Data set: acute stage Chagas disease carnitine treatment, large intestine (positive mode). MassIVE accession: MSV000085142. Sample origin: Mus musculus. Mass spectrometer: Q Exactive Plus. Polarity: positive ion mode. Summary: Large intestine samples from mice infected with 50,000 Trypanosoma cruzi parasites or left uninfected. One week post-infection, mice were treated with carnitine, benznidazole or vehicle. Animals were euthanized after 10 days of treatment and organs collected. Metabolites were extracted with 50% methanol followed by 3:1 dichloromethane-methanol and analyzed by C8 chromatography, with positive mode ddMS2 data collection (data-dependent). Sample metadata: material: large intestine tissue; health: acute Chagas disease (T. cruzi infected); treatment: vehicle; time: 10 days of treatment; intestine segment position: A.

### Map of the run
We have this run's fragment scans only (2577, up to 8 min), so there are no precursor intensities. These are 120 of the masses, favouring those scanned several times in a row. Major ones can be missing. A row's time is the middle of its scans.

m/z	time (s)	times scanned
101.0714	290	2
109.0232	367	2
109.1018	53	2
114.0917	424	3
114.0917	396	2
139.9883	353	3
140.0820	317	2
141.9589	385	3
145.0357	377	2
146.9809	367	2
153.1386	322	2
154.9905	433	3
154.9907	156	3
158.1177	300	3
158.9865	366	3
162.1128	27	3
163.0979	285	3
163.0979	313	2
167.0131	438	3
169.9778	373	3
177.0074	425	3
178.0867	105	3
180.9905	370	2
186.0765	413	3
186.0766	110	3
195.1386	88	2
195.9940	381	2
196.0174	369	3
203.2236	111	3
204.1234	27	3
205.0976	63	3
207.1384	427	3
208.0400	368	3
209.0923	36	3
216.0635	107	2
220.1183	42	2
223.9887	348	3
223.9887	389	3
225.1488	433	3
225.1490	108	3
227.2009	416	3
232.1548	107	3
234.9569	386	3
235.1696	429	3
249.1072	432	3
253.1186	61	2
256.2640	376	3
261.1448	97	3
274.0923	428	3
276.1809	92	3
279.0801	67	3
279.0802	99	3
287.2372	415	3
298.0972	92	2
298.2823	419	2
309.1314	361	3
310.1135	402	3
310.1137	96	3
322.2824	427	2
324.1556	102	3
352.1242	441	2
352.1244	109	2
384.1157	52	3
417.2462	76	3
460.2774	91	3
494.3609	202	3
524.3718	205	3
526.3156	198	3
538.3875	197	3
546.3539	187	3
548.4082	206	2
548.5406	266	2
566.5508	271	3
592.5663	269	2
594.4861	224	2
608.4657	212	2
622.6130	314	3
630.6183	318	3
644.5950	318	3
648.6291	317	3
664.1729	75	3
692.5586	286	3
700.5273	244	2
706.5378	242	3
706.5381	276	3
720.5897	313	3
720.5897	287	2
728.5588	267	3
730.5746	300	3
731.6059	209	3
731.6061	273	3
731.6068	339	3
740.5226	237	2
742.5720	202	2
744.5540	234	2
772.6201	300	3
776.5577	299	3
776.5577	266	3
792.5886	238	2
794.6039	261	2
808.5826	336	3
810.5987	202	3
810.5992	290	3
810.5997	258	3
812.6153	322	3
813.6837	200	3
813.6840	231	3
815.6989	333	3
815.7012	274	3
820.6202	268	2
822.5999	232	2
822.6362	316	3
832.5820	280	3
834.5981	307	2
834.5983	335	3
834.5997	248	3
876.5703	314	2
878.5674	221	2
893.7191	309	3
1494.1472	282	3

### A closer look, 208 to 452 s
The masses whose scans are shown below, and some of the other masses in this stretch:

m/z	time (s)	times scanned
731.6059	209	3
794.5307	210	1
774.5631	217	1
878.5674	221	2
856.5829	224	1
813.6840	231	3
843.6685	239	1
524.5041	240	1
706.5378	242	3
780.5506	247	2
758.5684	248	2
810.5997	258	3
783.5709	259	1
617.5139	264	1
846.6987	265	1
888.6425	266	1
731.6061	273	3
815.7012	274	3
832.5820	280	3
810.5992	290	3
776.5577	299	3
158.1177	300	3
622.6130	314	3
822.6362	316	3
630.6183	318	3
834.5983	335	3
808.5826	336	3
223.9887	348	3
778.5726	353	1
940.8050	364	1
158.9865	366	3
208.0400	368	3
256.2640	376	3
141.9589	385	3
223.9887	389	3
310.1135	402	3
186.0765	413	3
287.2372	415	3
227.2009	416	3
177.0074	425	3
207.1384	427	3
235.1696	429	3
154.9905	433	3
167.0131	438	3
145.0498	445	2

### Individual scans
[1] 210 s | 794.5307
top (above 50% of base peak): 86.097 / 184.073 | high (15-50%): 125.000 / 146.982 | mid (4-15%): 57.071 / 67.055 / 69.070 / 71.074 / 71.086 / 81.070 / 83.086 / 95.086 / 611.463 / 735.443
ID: Tentative composition C44H77NO9P+. This ion alone may not settle the call. Estimated probability 0.61.
Peak assignments:
  184.073: C5H15NO4P+
  125.000: C2H6O4P+
  95.086: C7H11+
  86.097: C5H12N+
  83.086: C6H11+
  81.070: C6H9+
  71.086: C5H11+
  69.070: C5H9+
  67.055: C5H7+
  57.071: C4H9+

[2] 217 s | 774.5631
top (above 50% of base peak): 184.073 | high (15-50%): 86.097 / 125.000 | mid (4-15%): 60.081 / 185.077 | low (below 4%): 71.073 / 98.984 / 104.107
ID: Composition C42H81NO9P+; not identified further. Estimated probability 0.95. Class: Glycerophospholipids.
Peak assignments:
  184.073: C5H15NO4P+
  125.000: C2H6O4P+
  86.097: C5H12N+
  60.081: C3H10N+

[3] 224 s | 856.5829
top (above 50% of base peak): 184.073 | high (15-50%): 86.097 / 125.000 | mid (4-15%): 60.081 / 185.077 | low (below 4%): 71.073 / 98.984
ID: Lipid: PC 42:9 (C50H82NO8P, [M+H]+).
Peak assignments:
  184.073: C5H15NO4P+
  125.000: C2H6O4P+
  86.097: C5H12N+
  60.081: C3H10N+

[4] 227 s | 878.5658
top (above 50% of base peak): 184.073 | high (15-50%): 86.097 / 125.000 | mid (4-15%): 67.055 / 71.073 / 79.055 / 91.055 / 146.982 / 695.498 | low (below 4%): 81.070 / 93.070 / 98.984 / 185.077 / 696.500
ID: Appears at about the same time as scan 3, and together they fit one molecule, C50H82NO8P, as [M+H]+ there and [M+Na]+ here. That would make the ion C50H82NNaO8P+.
Peak assignments:
  146.982: C2H5NaO4P+
  91.055: C7H7+
  86.097: C5H12N+
  79.055: C6H7+
  67.055: C5H7+

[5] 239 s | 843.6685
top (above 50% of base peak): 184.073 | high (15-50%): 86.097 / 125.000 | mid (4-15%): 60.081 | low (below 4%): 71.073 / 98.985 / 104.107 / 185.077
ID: Tentative composition C48H93NO8P+. The selected precursor is its M+1 isotope peak. Estimated probability 0.52.

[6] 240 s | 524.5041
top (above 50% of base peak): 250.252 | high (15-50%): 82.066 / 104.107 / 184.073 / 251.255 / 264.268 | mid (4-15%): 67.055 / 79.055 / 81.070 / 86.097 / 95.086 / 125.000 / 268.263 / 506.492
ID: Likely formula C33H65NO3 ([M+H]+, ion C33H66NO3+). Estimated probability 0.97.
Peak assignments:
  506.492: C33H64NO2+ loss of H2O
  268.263: C17H34NO+
  250.252: C17H32N+
  104.107: C5H14NO+
  95.086: C7H11+
  86.097: C5H12N+
  82.066: C5H8N+
  81.070: C6H9+
  79.055: C6H7+
  67.055: C5H7+

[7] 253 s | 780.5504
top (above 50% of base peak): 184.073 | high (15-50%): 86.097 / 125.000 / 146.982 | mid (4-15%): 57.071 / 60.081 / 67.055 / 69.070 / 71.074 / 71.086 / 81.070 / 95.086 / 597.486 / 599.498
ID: Composition C42H80NNaO8P+; not identified further. Estimated probability 0.97. Class: Glycerophospholipids. This ion alone may not settle the call.
Peak assignments:
  146.982: C2H5NaO4P+
  95.086: C7H11+
  86.097: C5H12N+
  81.070: C6H9+
  71.086: C5H11+
  69.070: C5H9+
  67.055: C5H7+
  60.081: C3H10N+
  57.071: C4H9+

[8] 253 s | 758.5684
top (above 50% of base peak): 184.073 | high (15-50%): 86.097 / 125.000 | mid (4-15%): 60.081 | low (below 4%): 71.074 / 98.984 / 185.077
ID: Lipid: PC 34:2 (C42H80NO8P, [M+H]+).
Peak assignments:
  184.073: C5H15NO4P+
  125.000: C2H6O4P+
  86.097: C5H12N+
  60.081: C3H10N+

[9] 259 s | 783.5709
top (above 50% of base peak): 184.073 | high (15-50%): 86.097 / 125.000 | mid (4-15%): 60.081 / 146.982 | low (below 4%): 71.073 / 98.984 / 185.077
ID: Tentative composition C42H82NNaO8P+. Estimated probability 0.86. Class: Glycerophospholipids. The selected precursor is its M+1 isotope peak.

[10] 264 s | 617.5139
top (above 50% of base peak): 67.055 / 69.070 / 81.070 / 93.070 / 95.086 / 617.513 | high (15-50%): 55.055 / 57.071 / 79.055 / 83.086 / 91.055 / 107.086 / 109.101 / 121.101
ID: Tentative composition C39H69O5+. Estimated probability 0.70.
Peak assignments:
  617.513: C39H69O5+ precursor
  121.101: C9H13+
  109.101: C8H13+
  107.086: C8H11+
  95.086: C7H11+
  93.070: C7H9+
  91.055: C7H7+
  83.086: C6H11+
  81.070: C6H9+
  79.055: C6H7+
  69.070: C5H9+
  67.055: C5H7+
  57.071: C4H9+
  55.055: C4H7+

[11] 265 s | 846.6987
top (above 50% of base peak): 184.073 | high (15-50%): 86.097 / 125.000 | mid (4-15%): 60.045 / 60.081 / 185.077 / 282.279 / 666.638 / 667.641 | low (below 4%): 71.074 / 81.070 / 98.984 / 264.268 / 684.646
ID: PC 40:0, C48H96NO8P, [M+H]+; phosphatidylcholine by its class-specific fragments.
Peak assignments:
  666.638: C42H84NO4+
  282.279: C18H36NO+
  184.073: C5H15NO4P+
  125.000: C2H6O4P+
  86.097: C5H12N+
  60.081: C3H10N+
  60.045: C2H6NO+

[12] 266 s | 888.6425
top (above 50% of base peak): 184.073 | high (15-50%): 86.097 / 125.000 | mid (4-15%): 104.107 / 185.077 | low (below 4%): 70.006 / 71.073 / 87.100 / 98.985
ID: Lipid PC 44:7 (C52H90NO8P, [M+H]+); chains and positions are not fixed. Estimated probability 0.97.
Peak assignments:
  184.073: C5H15NO4P+
  125.000: C2H6O4P+
  104.107: C5H14NO+
  86.097: C5H12N+

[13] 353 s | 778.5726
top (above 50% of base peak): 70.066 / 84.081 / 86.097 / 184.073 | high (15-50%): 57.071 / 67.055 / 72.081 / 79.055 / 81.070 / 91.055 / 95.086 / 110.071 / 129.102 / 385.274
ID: By mass alone: 110.071 C5H8N3+, 95.086 C7H11+, 91.055 C7H7+, 86.097 C5H12N+, 84.081 C5H10N+, 81.070 C6H9+, 79.055 C6H7+, 72.081 C4H10N+, 70.066 C4H8N+, 67.055 C5H7+, 57.071 C4H9+. Formula: undetermined. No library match.

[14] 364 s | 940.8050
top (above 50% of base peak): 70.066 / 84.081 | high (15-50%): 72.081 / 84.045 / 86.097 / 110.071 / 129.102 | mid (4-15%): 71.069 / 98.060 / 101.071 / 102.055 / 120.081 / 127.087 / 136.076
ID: By mass alone: 120.081 C8H10N+, 110.071 C5H8N3+, 102.055 C4H8NO2+, 101.071 C4H9N2O+, 98.060 C5H8NO+, 86.097 C5H12N+, 84.081 C5H10N+, 84.045 C4H6NO+, 72.081 C4H10N+, 70.066 C4H8N+. Formula: undetermined. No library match.

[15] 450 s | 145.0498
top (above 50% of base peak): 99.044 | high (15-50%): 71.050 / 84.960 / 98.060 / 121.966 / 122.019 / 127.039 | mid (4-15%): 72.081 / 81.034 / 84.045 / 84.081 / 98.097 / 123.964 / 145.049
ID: Neutral losses: H2O to 127.039, CH2O2 to 99.044, CH2O2 + H2O to 81.034, C2H2O3 to 71.050. By mass alone: 99.044 C5H7O2+, 84.045 C4H6NO+, 81.034 C5H5O+, 71.050 C4H7O+. Formula: undetermined. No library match.

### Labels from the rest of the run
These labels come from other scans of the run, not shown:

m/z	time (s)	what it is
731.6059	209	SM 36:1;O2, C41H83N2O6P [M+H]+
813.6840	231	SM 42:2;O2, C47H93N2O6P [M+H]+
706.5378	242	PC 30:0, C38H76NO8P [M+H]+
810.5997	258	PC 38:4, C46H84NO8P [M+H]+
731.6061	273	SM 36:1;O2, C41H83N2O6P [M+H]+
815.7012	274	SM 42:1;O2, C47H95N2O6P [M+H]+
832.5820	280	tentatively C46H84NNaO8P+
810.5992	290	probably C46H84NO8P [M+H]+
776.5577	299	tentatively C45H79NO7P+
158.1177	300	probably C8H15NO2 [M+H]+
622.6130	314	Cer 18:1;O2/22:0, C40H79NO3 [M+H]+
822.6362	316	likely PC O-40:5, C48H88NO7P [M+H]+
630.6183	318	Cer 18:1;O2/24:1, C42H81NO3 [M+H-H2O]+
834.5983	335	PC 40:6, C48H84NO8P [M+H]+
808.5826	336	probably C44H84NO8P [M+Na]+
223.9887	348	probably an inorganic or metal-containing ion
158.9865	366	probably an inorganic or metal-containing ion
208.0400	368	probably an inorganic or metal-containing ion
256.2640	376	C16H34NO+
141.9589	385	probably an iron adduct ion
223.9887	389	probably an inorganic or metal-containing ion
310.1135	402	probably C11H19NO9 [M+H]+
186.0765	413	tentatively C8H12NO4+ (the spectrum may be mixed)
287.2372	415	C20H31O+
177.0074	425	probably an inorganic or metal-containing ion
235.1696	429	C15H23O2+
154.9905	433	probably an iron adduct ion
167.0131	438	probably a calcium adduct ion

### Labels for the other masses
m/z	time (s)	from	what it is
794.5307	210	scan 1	tentatively C44H77NO9P+
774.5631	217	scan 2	C42H81NO9P+
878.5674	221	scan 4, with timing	probably [M+Na]+ of the molecule that gives 856.5829 (PC 42:9)
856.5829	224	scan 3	PC 42:9, C50H82NO8P [M+H]+
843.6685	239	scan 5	perhaps an isotope peak of C48H93NO8P+
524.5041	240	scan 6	probably C33H65NO3 [M+H]+
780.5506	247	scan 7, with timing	probably [M+Na]+ of the molecule that gives 758.5684 (PC 34:2)
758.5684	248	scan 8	PC 34:2, C42H80NO8P [M+H]+
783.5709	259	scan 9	perhaps an isotope peak of C42H82NNaO8P+
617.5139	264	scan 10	tentatively C39H69O5+
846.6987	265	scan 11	PC 40:0, C48H96NO8P [M+H]+
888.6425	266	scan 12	PC 44:7, C52H90NO8P [M+H]+
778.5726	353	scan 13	unknown
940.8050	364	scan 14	unknown
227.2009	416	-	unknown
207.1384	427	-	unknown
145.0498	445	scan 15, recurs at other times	unknown (perhaps background, or a peak's tail)

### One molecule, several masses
- At 224 s, 2 masses probably come from one molecule, PC 42:9 (C50H82NO8P): 856.5829 [M+H]+ and 878.5674 [M+Na]+.
- At 248 s, 2 masses probably come from one molecule, PC 34:2 (C42H80NO8P): 758.5684 [M+H]+ and 780.5506 [M+Na]+.